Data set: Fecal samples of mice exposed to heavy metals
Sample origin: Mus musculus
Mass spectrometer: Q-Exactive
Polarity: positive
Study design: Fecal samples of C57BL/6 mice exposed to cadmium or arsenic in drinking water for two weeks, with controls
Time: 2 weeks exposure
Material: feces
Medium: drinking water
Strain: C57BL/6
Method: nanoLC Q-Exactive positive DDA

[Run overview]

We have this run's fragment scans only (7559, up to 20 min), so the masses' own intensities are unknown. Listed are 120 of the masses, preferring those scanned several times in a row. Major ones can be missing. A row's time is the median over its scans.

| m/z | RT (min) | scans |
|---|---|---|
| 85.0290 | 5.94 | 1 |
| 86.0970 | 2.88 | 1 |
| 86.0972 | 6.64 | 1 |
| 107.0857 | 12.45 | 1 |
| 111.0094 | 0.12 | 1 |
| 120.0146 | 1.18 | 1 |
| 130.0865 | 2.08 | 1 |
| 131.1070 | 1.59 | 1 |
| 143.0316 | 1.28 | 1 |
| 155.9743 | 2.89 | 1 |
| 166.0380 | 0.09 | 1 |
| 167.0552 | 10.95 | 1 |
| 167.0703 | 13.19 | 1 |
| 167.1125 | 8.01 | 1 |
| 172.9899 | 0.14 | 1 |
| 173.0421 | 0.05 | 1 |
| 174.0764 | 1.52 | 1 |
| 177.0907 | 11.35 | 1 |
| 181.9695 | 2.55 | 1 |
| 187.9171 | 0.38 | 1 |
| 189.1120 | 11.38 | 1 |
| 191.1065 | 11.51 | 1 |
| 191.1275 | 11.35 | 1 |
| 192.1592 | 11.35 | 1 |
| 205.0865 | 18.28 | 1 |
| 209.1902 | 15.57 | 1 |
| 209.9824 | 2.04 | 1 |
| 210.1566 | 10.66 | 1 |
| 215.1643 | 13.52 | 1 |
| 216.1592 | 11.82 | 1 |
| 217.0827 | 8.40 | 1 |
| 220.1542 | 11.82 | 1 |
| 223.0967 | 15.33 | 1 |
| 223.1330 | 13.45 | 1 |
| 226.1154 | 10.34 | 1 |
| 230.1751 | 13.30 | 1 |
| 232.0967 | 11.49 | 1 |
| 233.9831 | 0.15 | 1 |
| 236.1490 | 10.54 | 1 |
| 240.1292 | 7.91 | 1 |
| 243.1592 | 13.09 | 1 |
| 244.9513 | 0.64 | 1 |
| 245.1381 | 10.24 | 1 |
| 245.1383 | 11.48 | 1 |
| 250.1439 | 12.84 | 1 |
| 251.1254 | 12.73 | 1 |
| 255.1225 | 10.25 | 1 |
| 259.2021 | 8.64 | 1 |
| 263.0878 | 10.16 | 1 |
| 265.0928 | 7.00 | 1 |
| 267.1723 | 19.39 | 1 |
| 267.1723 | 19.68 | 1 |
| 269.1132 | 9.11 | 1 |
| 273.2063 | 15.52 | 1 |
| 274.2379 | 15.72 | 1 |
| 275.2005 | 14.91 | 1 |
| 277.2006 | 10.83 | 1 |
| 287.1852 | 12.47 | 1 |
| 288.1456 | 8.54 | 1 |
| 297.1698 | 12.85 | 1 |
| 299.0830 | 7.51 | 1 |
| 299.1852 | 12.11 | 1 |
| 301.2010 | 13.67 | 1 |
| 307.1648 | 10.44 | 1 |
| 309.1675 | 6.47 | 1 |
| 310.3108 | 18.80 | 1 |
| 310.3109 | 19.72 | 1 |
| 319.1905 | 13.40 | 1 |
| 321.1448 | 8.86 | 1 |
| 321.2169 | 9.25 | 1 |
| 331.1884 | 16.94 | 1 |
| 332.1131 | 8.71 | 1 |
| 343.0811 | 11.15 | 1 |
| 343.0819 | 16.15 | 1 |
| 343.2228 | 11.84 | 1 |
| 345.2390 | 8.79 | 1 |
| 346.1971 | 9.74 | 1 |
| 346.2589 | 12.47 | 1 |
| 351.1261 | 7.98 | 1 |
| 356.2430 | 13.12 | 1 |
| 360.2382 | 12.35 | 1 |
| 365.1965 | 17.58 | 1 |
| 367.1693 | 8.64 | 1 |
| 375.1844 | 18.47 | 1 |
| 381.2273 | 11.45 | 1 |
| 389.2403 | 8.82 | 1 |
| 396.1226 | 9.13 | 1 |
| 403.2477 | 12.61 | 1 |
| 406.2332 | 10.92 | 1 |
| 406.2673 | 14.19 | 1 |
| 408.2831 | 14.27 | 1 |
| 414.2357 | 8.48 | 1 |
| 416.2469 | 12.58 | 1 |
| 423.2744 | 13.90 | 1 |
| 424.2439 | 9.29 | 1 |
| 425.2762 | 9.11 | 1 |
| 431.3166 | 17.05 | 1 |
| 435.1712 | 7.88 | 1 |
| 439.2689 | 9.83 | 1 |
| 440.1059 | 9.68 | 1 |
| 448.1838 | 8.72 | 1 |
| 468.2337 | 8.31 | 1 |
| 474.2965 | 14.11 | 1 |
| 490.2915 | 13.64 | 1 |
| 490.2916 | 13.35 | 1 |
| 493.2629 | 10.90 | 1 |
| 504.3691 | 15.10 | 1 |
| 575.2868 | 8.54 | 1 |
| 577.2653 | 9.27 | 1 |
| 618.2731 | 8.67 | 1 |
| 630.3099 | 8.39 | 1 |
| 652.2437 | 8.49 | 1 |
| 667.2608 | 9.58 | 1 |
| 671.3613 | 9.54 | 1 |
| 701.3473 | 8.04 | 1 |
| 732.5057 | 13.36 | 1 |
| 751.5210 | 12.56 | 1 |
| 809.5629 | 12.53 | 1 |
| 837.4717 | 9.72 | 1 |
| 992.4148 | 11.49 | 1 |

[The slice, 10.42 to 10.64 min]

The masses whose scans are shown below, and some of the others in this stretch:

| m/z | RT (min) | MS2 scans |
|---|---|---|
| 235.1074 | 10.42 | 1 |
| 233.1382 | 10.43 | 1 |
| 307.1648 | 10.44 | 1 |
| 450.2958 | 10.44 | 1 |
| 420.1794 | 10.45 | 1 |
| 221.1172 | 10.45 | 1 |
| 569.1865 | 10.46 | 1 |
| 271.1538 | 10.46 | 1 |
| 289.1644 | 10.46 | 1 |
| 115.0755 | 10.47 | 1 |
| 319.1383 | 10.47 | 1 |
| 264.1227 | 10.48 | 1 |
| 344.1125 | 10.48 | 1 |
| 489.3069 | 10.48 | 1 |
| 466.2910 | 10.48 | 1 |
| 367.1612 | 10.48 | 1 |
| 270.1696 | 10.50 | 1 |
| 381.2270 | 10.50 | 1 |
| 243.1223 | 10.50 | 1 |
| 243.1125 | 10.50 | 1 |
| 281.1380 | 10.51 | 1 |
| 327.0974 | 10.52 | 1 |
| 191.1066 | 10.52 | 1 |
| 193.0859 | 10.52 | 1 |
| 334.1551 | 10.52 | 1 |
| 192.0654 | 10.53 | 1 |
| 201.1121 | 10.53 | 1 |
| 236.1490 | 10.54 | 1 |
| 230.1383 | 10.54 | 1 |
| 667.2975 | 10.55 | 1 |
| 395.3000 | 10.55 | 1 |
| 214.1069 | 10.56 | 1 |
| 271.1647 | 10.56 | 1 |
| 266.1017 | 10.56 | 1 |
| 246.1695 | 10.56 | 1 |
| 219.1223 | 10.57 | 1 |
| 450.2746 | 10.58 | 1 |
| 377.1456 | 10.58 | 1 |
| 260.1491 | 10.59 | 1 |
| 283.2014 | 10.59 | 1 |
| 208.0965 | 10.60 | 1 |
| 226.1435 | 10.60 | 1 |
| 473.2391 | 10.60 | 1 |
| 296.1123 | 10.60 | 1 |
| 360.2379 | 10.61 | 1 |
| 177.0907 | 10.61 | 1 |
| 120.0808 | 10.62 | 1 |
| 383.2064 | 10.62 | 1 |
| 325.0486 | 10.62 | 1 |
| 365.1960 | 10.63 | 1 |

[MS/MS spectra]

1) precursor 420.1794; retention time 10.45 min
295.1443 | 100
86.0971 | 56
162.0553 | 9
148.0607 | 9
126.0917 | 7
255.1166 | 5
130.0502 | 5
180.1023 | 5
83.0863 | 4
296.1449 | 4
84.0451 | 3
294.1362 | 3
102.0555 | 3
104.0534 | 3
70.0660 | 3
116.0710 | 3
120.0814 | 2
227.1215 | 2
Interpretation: Ion C17H30N3O7S+, likely [M+H]+ of C17H29N3O7S; structure open. A better scan would help confirm this. Confidence 0.73.
Possible structures for C17H29N3O7S [M+H]+ (probability): CSCCC(NC=O)C(=O)NC(CC(C)C)C(=O)NC(CCC(=O)O)C(=O)O 35%; not listed 65%
Peak formulas, by exact mass: 83.0863 C6H11+; 86.0971 C5H12N+; 126.0917 C7H12NO+; 130.0502 C5H8NO3+; 148.0607 C5H10NO4+; 162.0553 C9H8NO2+; 180.1023 C10H14NO2+; 255.1166 C12H19N2O2S+

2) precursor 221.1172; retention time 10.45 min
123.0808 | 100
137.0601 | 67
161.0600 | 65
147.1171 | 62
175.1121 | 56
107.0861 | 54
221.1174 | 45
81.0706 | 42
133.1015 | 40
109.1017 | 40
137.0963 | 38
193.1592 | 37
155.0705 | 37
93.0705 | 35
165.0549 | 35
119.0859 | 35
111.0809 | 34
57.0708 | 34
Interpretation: Neutral losses: CH2O2 to 175.1121, C4H8 to 165.0549, C2H2O3 to 147.1171. By mass alone: 147.1171 C11H15+, 133.1015 C10H13+, 119.0859 C9H11+, 109.1017 C8H13+, 107.0861 C8H11+, 93.0705 C7H9+, 81.0706 C6H9+, 57.0708 C4H9+.

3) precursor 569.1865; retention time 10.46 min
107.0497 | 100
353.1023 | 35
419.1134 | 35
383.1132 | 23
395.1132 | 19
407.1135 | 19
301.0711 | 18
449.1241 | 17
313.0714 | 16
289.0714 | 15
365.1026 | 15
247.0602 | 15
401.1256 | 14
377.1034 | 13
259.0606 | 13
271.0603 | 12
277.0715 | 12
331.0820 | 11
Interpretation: Ion C26H33O14+, likely [M+H]+ of C26H32O14; structure open. Confidence 0.88.
Peak formulas, by exact mass: 107.0497 C7H7O+; 247.0602 C13H11O5+; 259.0606 C14H11O5+; 271.0603 C15H11O5+; 277.0715 C14H13O6+; 289.0714 C15H13O6+; 301.0711 C16H13O6+; 313.0714 C17H13O6+; 331.0820 C17H15O7+; 401.1256 C21H21O8+; 407.1135 C23H19O7+; 419.1134 C24H19O7+; 449.1241 C25H21O8+

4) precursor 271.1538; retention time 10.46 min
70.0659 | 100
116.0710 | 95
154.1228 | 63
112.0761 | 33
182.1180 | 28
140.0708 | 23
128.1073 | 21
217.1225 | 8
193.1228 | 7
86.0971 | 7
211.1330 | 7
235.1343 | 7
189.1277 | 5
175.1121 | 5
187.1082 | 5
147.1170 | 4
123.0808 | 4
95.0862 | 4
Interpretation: By mass alone: 86.0971 C5H12N+, 70.0659 C4H8N+. Commonly read as 70.0659 (proline immonium), though other structures fit.

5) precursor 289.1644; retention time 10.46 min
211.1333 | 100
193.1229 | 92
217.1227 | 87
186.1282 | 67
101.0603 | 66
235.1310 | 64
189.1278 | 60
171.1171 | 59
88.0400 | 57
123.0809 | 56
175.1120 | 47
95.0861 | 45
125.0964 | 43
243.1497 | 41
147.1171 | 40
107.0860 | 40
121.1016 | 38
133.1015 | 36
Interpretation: Ion C14H25O6+, likely [M+H]+ of C14H24O6; structure open. Confidence 0.78.
Peak formulas, by exact mass: 95.0861 C7H11+; 101.0603 C5H9O2+; 107.0860 C8H11+; 121.1016 C9H13+; 123.0809 C8H11O+; 125.0964 C8H13O+; 133.1015 C10H13+; 147.1171 C11H15+; 171.1171 C13H15+; 175.1120 C12H15O+; 189.1278 C13H17O+; 193.1229 C12H17O2+; 211.1333 C12H19O3+ loss of C2H6O3; 217.1227 C14H17O2+

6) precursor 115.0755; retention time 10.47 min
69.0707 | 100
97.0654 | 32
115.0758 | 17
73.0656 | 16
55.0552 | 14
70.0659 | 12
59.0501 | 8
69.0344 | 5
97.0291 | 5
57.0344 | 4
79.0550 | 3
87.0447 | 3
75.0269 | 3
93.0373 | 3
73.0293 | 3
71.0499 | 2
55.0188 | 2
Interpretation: Neutral losses: H2O to 97.0654, C2H2O to 73.0656, CH2O2 to 69.0707, C2H4O2 to 55.0552. By mass alone: 97.0654 C6H9O+, 73.0656 C4H9O+, 70.0659 C4H8N+, 69.0707 C5H9+, 69.0344 C4H5O+, 59.0501 C3H7O+, 55.0552 C4H7+.

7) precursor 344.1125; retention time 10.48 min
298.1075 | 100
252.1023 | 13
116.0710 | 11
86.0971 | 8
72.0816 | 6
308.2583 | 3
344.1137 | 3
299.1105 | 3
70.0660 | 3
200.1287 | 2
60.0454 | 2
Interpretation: Best ion formula, uncertain: C18H18NO6+. Confidence 0.72.
Peak formulas, by exact mass: 72.0816 C4H10N+; 116.0710 C5H10NO2+; 252.1023 C16H14NO2+ loss of C2H4O4; 298.1075 C17H16NO4+ loss of CH2O2; 344.1137 C18H18NO6+ (precursor)

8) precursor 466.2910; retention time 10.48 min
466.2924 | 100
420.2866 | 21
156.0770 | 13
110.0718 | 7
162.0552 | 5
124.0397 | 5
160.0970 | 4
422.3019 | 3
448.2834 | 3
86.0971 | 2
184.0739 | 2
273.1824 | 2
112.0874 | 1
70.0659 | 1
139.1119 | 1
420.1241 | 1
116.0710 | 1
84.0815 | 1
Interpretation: Best ion formula, uncertain: C24H40N3O6+. A better scan would help confirm this. Confidence 0.67.
Peak formulas, by exact mass: 70.0659 C4H8N+; 84.0815 C5H10N+; 86.0971 C5H12N+; 110.0718 C5H8N3+; 112.0874 C5H10N3+; 116.0710 C5H10NO2+; 124.0397 C6H6NO2+; 139.1119 C9H15O+; 156.0770 C6H10N3O2+; 160.0970 C7H14NO3+; 162.0552 C9H8NO2+; 273.1824 C13H25N2O4+; 420.2866 C23H38N3O4+ loss of CH2O2; 422.3019 C23H40N3O4+ loss of CO2; 448.2834 C24H38N3O5+ loss of H2O; 466.2924 C24H40N3O6+ (precursor)

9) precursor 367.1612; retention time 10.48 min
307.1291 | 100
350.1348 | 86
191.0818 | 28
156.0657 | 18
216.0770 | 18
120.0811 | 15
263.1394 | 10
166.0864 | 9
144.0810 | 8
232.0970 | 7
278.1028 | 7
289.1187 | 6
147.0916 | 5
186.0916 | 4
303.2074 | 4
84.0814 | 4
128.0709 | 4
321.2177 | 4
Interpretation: Ion C16H23N4O6+, likely [M+NH4]+ of C16H19N3O6; structure open. Confidence 0.73.
Peak formulas, by exact mass: 84.0814 C5H10N+; 120.0811 C8H10N+; 144.0810 C10H10N+; 147.0916 C9H11N2+; 156.0657 C7H10NO3+; 166.0864 C9H12NO2+; 186.0916 C12H12NO+; 191.0818 C10H11N2O2+; 216.0770 C11H10N3O2+; 232.0970 C13H14NO3+; 263.1394 C14H19N2O3+; 278.1028 C14H16NO5+ loss of C2H7N3O; 289.1187 C15H17N2O4+ loss of CH6N2O2; 307.1291 C15H19N2O5+ loss of CH4N2O; 350.1348 C16H20N3O6+ loss of NH3

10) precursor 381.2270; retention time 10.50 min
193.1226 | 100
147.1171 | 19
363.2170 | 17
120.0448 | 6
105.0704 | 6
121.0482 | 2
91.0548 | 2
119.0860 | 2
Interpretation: Neutral losses: H2O to 363.2170. By mass alone: 147.1171 C11H15+, 105.0704 C8H9+.

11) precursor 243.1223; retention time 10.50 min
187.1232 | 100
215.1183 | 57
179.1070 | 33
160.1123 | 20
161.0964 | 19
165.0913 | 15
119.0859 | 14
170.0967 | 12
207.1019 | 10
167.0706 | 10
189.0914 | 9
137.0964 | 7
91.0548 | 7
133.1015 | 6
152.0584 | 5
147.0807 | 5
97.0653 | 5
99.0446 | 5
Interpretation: Ion C12H19O5+, likely [M+H]+ of C12H18O5; structure open. Much of the strong signal is not assigned to this ion.

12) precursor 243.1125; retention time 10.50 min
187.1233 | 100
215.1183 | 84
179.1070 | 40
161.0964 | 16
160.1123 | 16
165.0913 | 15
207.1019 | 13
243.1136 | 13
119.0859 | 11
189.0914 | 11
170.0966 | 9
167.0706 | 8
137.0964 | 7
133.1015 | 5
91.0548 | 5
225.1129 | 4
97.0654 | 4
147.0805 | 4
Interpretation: Best ion formula, uncertain: C14H15N2O2+. Another ion of the same compound would help confirm this. Confidence 0.88.
Peak formulas, by exact mass: 91.0548 C7H7+; 97.0654 C6H9O+; 119.0859 C9H11+; 133.1015 C10H13+; 147.0805 C10H11O+ loss of C4H4N2O; 160.1123 C11H14N+ loss of C3HNO2; 161.0964 C11H13O+ loss of C3H2N2O; 165.0913 C10H13O2+ loss of C4H2N2; 170.0966 C12H12N+ loss of C2H3NO2; 187.1233 C12H15N2+ loss of C2O2; 189.0914 C12H13O2+ loss of C2H2N2; 215.1183 C13H15N2O+ loss of CO; 243.1136 C14H15N2O2+ (precursor)

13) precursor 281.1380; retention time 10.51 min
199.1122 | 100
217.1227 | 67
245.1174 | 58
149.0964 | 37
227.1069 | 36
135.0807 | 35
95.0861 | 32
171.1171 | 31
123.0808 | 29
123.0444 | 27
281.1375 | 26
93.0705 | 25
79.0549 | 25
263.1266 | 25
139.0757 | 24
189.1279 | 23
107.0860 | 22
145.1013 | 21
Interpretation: Neutral losses: 2 H2O to 245.1174, 3 H2O to 227.1069, CH2O2 + H2O to 217.1227, C5H8O4 to 149.0964. By mass alone: 171.1171 C13H15+, 145.1013 C11H13+, 107.0860 C8H11+, 95.0861 C7H11+, 93.0705 C7H9+, 79.0549 C6H7+.

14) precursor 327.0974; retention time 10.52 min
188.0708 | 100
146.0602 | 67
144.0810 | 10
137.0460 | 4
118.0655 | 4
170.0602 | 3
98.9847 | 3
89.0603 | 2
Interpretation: Best ion formula, uncertain: C12H20N2NaO5S+. Another ion of the same compound would help confirm this. Confidence 0.53.
Peak formulas, by exact mass: 137.0460 C4H9O5+; 144.0810 C10H10N+; 146.0602 C9H8NO+; 188.0708 C11H10NO2+

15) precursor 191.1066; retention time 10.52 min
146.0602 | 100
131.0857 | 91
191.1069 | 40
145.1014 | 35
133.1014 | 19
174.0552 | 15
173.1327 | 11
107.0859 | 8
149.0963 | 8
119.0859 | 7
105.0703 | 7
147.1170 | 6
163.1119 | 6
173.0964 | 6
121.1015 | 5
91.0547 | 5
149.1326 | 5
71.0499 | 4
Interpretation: Ion formula C12H15O2+; adduct and structure open. Confidence 0.99.
Peak formulas, by exact mass: 71.0499 C4H7O+; 91.0547 C7H7+; 105.0703 C8H9+ loss of C4H6O2; 107.0859 C8H11+ loss of C4H4O2; 119.0859 C9H11+ loss of C3H4O2; 121.1015 C9H13+ loss of C3H2O2; 131.0857 C10H11+ loss of C2H4O2; 133.1014 C10H13+ loss of C2H2O2; 145.1014 C11H13+ loss of CH2O2; 147.1170 C11H15+ loss of CO2; 149.0963 C10H13O+ loss of C2H2O; 163.1119 C11H15O+ loss of CO; 173.0964 C12H13O+ loss of H2O; 191.1069 C12H15O2+ (precursor)

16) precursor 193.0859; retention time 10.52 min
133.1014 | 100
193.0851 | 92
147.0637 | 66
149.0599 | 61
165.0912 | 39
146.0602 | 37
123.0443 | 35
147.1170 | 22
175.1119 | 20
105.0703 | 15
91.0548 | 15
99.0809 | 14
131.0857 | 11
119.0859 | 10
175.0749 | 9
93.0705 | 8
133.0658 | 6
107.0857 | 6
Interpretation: Neutral losses: CO to 165.0912, C2H2O3 to 119.0859. By mass alone: 133.1014 C10H13+, 131.0857 C10H11+, 119.0859 C9H11+, 107.0857 C8H11+, 105.0703 C8H9+, 99.0809 C6H11O+, 93.0705 C7H9+, 91.0548 C7H7+.

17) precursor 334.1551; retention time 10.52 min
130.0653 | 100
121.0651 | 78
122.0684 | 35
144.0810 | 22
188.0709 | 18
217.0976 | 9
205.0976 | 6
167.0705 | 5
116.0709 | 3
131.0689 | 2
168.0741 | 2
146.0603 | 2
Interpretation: [M+H]+ of C20H19N3O2, probably O=C(O)C(Cc1c[nH]c2ccccc12)NCc1c[nH]c2ccccc12. Confidence 0.76.
Possible structures for C20H19N3O2 [M+H]+ (probability): O=C(O)C(Cc1c[nH]c2ccccc12)NCc1c[nH]c2ccccc12 76%; not listed 24%
Peak formulas, by exact mass: 121.0651 C8H9O+; 130.0653 C9H8N+ indolylmethyl (quinolinium); 144.0810 C10H10N+; 188.0709 C11H10NO2+ (piece *C(Cc1c[nH]c2ccccc12)C(=O)O); 205.0976 C11H13N2O2+; 217.0976 C12H13N2O2+

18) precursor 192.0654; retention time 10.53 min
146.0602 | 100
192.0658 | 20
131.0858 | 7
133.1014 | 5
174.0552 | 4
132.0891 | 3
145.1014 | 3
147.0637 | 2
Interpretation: Tentatively (2-oxo-2,3-dihydro-1H-indol-3-yl)acetic acid, O=C(O)CC1C(O)=Nc2ccccc21 or a related isomer (C10H9NO3, [M+H]+). Confidence 0.66.
Possible structures for C10H9NO3 [M+H]+ (probability): (2-oxo-2,3-dihydro-1H-indol-3-yl)acetic acid, O=C(O)CC1C(O)=Nc2ccccc21 48%; 4-hydroxy-1,2-dihydroquinoline-2-carboxylic acid, O=C(O)C1C=C(O)c2ccccc2N1 3%; not listed 49%
Peak formulas, by exact mass: 146.0602 C9H8NO+ loss of CH2O2; 174.0552 C10H8NO2+ loss of H2O; 192.0658 C10H10NO3+ (precursor)

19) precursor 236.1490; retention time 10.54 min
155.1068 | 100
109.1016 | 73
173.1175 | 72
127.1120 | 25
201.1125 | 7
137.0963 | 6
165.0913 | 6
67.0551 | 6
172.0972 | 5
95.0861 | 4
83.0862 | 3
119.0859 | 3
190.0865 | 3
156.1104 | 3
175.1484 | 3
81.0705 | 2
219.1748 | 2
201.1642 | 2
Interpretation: [M+NH4]+ of C10H18O5; best candidate, uncertain: 2-Hydroxydecanedioic acid, O=C(O)CCCCCCCC(O)C(=O)O. Confidence 0.53.
Possible structures for C10H18O5 [M+NH4]+ (probability): 2-Hydroxydecanedioic acid, O=C(O)CCCCCCCC(O)C(=O)O 53%; not listed 47%
Peak formulas, by exact mass: 67.0551 C5H7+; 109.1016 C8H13+; 127.1120 C8H15O+; 137.0963 C9H13O+; 155.1068 C9H15O2+; 165.0913 C10H13O2+; 172.0972 C8H14NO3+; 173.1175 C9H17O3+ loss of CH5NO2; 201.1125 C10H17O4+ loss of H2O + NH3

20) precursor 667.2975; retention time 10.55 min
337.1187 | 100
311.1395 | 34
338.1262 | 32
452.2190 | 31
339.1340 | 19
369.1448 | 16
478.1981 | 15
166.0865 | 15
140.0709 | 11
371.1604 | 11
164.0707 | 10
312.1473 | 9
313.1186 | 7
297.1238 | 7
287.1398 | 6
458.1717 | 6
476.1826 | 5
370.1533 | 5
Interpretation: Best ion formula, uncertain: C34H43N4O10+. Confidence 0.72.
Peak formulas, by exact mass: 140.0709 C7H10NO2+; 164.0707 C9H10NO2+; 166.0865 C9H12NO2+; 287.1398 C16H19N2O3+; 297.1238 C17H17N2O3+; 311.1395 C18H19N2O3+; 313.1186 C17H17N2O4+; 337.1187 C19H17N2O4+; 338.1262 C16H20NO7+; 339.1340 C19H19N2O4+; 369.1448 C20H21N2O5+; 371.1604 C20H23N2O5+; 452.2190 C25H30N3O5+; 458.1717 C26H24N3O5+; 476.1826 C26H26N3O6+; 478.1981 C26H28N3O6+

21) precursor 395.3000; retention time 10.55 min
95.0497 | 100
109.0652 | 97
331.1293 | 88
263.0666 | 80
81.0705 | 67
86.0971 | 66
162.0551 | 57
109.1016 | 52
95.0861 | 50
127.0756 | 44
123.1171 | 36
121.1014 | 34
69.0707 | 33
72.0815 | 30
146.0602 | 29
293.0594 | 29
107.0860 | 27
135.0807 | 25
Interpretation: By mass alone: 123.1171 C9H15+, 121.1014 C9H13+, 109.1016 C8H13+, 107.0860 C8H11+, 95.0861 C7H11+, 95.0497 C6H7O+, 86.0971 C5H12N+, 81.0705 C6H9+, 72.0815 C4H10N+, 69.0707 C5H9+. Commonly read as 86.0971 (leucine or isoleucine immonium), though other structures fit.

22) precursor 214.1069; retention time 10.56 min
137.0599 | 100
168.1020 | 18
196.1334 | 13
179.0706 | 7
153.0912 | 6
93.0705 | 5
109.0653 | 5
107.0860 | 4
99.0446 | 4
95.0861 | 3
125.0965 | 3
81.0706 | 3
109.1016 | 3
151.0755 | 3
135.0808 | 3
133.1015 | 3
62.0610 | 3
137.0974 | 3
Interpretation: Ion C10H16NO4+, likely [M+NH4]+ of C10H12O4; structure open. Confidence 0.94.
Peak formulas, by exact mass: 93.0705 C7H9+; 107.0860 C8H11+; 109.0653 C7H9O+; 137.0599 C8H9O2+ loss of C2H7NO2; 153.0912 C9H13O2+ loss of CH3NO2; 168.1020 C9H14NO2+ loss of CH2O2; 179.0706 C10H11O3+ loss of H2O + NH3

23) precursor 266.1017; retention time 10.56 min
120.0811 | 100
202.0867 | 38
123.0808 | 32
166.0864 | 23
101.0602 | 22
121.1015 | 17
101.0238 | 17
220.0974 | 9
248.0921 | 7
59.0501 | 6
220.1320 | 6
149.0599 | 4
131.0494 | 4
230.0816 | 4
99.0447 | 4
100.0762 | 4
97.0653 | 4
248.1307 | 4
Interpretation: [M+H]+ of C13H15NO5; best candidate, uncertain: N-succinyl-phenylalanine, O=C(O)CCC(=O)NC(Cc1ccccc1)C(=O)O. Confidence 0.60.
Possible structures for C13H15NO5 [M+H]+ (probability): N-succinyl-phenylalanine, O=C(O)CCC(=O)NC(Cc1ccccc1)C(=O)O 60%; not listed 40%
Peak formulas, by exact mass: 59.0501 C3H7O+; 99.0447 C5H7O2+; 101.0238 C4H5O3+; 101.0602 C5H9O2+; 120.0811 C8H10N+; 121.1015 C9H13+; 123.0808 C8H11O+; 131.0494 C9H7O+; 149.0599 C9H9O2+; 166.0864 C9H12NO2+; 202.0867 C12H12NO2+ loss of CH2O2 + H2O; 220.0974 C12H14NO3+ loss of CH2O2; 230.0816 C13H12NO3+ loss of 2 H2O; 248.0921 C13H14NO4+ loss of H2O

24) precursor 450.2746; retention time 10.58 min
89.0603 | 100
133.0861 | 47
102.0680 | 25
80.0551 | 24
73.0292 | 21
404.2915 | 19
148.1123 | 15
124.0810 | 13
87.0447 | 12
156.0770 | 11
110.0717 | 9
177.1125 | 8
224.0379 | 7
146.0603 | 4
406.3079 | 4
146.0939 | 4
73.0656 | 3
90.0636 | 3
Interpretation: By mass alone: 156.0770 C6H10N3O2+, 148.1123 C10H14N+, 89.0603 C4H9O2+, 87.0447 C4H7O2+, 73.0292 C3H5O2+. Commonly read as 89.0603 (polyethylene glycol unit), though other structures fit.

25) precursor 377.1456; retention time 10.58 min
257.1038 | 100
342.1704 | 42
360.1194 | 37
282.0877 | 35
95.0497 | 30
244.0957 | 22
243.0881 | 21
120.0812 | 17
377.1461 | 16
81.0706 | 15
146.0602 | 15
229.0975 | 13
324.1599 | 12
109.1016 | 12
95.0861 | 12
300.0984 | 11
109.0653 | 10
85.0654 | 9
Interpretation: Tentatively Riboflavin, Cc1cc2nc3c(=O)[nH]c(=O)nc-3n(CC(O)C(O)C(O)CO)c2cc1C or a related isomer (C17H20N4O6, [M+H]+). Confidence 0.69.
Possible structures for C17H20N4O6 [M+H]+ (probability): Riboflavin, Cc1cc2nc3c(=O)[nH]c(=O)nc-3n(CC(O)C(O)C(O)CO)c2cc1C 12%; not listed 88%
Peak formulas, by exact mass: 81.0706 C6H9+; 85.0654 C5H9O+; 95.0497 C6H7O+; 95.0861 C7H11+; 109.0653 C7H9O+; 109.1016 C8H13+; 120.0812 C8H10N+; 146.0602 C9H8NO+; 229.0975 C13H13N2O2+; 282.0877 C15H12N3O3+; 300.0984 C15H14N3O4+ loss of C2H7NO2; 360.1194 C17H18N3O6+ loss of NH3; 377.1461 C17H21N4O6+ (precursor)

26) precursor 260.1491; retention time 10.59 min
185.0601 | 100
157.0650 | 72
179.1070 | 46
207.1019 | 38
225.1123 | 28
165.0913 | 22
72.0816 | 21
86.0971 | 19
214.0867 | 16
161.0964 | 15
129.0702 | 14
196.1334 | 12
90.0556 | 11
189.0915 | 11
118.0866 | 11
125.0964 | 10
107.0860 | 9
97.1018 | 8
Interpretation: Ion C12H22NO5+, likely [M+H]+ of C12H21NO5; structure open. A better scan would help confirm this. Confidence 0.72.
Peak formulas, by exact mass: 72.0816 C4H10N+; 86.0971 C5H12N+; 90.0556 C3H8NO2+; 97.1018 C7H13+; 107.0860 C8H11+; 118.0866 C5H12NO2+; 125.0964 C8H13O+; 129.0702 C10H9+; 157.0650 C11H9O+; 161.0964 C11H13O+; 165.0913 C10H13O2+; 179.1070 C11H15O2+; 189.0915 C12H13O2+; 196.1334 C11H18NO2+ loss of CH2O2 + H2O; 207.1019 C12H15O3+ loss of 2 H2O + NH3; 225.1123 C12H17O4+ loss of H2O + NH3

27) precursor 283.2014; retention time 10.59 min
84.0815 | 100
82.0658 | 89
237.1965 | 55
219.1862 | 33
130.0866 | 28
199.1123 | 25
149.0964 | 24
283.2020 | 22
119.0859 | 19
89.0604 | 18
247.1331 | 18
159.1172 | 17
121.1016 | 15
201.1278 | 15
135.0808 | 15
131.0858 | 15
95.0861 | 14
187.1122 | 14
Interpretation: Best ion formula, uncertain: C15H27N2O3+. Confidence 0.89. Class: Carboxylic acids and derivatives. A better scan would help confirm this.
Peak formulas, by exact mass: 82.0658 C5H8N+; 84.0815 C5H10N+; 95.0861 C7H11+; 119.0859 C9H11+; 121.1016 C9H13+; 130.0866 C6H12NO2+; 131.0858 C10H11+; 135.0808 C9H11O+; 149.0964 C10H13O+; 159.1172 C12H15+; 187.1122 C13H15O+; 201.1278 C14H17O+; 219.1862 C14H23N2+ loss of CH2O2 + H2O; 237.1965 C14H25N2O+ loss of CH2O2; 283.2020 C15H27N2O3+ (precursor)

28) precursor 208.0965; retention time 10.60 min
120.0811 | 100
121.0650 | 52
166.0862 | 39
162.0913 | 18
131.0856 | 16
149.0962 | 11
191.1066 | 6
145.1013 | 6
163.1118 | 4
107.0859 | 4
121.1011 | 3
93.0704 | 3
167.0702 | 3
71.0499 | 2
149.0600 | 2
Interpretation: Best ion formula, uncertain: C11H14NO3+. A better scan would help confirm this. Confidence 0.83.
Possible structures for C11H13NO3 [M+H]+ (probability): N-acetylphenylalanine, CC(=O)NC(Cc1ccccc1)C(=O)O 20%; N-[(4-methoxyphenyl)methyl]-2-oxopropanamide, COc1ccc(CNC(=O)C(C)=O)cc1 6%; not listed 74%
Peak formulas, by exact mass: 120.0811 C8H10N+ loss of C3H4O3; 121.0650 C8H9O+ loss of C3H5NO2; 131.0856 C10H11+ loss of CH3NO3; 149.0962 C10H13O+ loss of CHNO2; 162.0913 C10H12NO+ loss of CH2O2; 166.0862 C9H12NO2+ loss of C2H2O

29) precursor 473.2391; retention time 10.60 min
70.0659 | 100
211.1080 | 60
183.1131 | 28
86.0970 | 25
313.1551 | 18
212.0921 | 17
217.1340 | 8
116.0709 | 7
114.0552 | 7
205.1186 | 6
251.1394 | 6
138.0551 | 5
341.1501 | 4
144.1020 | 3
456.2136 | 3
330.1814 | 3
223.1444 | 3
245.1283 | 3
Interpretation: Ion C24H33N4O6+, likely [M+H]+ of C24H32N4O6; structure open. Confidence 0.92.
Peak formulas, by exact mass: 70.0659 C4H8N+; 86.0970 C5H12N+; 114.0552 C5H8NO2+; 116.0709 C5H10NO2+; 138.0551 C7H8NO2+; 183.1131 C9H15N2O2+; 205.1186 C8H17N2O4+; 211.1080 C10H15N2O3+; 212.0921 C10H14NO4+; 217.1340 C13H17N2O+; 251.1394 C13H19N2O3+; 313.1551 C18H21N2O3+

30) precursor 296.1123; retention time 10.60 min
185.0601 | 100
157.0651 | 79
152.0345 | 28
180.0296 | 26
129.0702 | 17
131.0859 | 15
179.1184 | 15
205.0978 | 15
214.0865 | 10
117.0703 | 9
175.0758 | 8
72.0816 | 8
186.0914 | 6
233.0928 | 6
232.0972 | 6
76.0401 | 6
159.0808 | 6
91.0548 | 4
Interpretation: Ion C14H18NO6+, likely [M+H]+ of C14H17NO6; structure open. A better scan would help confirm this. Confidence 0.81.
Peak formulas, by exact mass: 72.0816 C4H10N+; 76.0401 C2H6NO2+; 91.0548 C7H7+; 117.0703 C9H9+; 129.0702 C10H9+; 131.0859 C10H11+; 152.0345 C7H6NO3+; 157.0651 C11H9O+; 159.0808 C11H11O+; 175.0758 C11H11O2+; 180.0296 C8H6NO4+; 185.0601 C12H9O2+; 186.0914 C12H12NO+; 214.0865 C13H12NO2+; 232.0972 C13H14NO3+ loss of CH2O2 + H2O

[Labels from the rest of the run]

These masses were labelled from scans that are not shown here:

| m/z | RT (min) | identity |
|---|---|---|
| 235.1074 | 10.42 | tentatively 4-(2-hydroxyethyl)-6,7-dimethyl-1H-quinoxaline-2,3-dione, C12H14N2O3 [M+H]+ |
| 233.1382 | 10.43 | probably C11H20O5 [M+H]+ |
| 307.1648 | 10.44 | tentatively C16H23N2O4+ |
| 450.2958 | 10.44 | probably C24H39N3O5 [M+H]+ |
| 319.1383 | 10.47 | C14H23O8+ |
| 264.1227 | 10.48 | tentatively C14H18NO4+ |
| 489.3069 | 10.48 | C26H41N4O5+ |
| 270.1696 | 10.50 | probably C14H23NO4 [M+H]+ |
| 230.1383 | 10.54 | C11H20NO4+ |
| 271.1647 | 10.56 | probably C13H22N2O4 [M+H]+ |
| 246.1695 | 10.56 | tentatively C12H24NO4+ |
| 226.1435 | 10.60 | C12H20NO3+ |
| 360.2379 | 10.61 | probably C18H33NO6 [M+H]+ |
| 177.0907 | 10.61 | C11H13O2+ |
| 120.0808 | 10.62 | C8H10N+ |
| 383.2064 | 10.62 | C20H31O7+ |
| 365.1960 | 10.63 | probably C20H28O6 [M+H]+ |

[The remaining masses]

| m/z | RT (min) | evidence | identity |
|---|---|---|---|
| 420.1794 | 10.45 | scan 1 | probably C17H29N3O7S [M+H]+ |
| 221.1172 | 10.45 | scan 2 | unknown |
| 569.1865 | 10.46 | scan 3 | probably C26H32O14 [M+H]+ |
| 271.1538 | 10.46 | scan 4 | unknown |
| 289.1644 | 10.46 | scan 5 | probably C14H24O6 [M+H]+ |
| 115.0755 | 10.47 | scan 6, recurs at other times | unknown (perhaps background, or a peak's tail) |
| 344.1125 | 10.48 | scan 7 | tentatively C18H18NO6+ |
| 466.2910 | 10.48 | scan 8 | tentatively C24H40N3O6+ |
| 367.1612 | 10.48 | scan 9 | probably C16H19N3O6 [M+NH4]+ |
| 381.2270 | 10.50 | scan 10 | unknown |
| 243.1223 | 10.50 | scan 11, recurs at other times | probably C12H18O5 [M+H]+ (the spectrum may be mixed) (perhaps background, or a peak's tail) |
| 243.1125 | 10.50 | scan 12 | tentatively C14H15N2O2+ |
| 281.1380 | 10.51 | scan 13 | unknown |
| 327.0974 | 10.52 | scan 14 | tentatively C12H20N2NaO5S+ |
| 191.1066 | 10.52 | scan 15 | C12H15O2+ |
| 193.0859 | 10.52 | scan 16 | unknown |
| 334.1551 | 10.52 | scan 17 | likely O=C(O)C(Cc1c[nH]c2ccccc12)NCc1c[nH]c2ccccc12, C20H19N3O2 [M+H]+ |
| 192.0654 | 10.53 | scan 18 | tentatively (2-oxo-2,3-dihydro-1H-indol-3-yl)acetic acid or an isomer, C10H9NO3 [M+H]+ |
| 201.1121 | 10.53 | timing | probably [M+H-H2O]+ of the molecule that gives 236.1490 (tentatively 2-Hydroxydecanedioic acid) |
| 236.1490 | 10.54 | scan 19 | tentatively 2-Hydroxydecanedioic acid, C10H18O5 [M+NH4]+ |
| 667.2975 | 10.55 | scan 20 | tentatively C34H43N4O10+ |
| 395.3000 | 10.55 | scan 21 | unknown |
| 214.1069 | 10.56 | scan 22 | probably C10H12O4 [M+NH4]+ |
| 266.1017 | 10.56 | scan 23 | tentatively N-succinyl-phenylalanine, C13H15NO5 [M+H]+ |
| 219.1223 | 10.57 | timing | probably [M+H]+ of the molecule that gives 236.1490 (tentatively 2-Hydroxydecanedioic acid) |
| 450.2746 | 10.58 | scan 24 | unknown |
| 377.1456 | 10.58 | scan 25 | tentatively Riboflavin or an isomer, C17H20N4O6 [M+H]+ |
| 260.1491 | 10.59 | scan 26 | probably C12H21NO5 [M+H]+ |
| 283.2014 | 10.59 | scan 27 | tentatively C15H27N2O3+ |
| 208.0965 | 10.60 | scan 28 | tentatively C11H14NO3+ |
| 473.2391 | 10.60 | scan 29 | probably C24H32N4O6 [M+H]+ |
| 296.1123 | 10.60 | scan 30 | probably C14H17NO6 [M+H]+ |
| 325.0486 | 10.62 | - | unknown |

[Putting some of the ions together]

- At 10.54 min, 3 masses probably come from one molecule, tentatively 2-Hydroxydecanedioic acid (C10H18O5): 236.1490 [M+NH4]+, 219.1223 [M+H]+ and 201.1121 [M+H-H2O]+.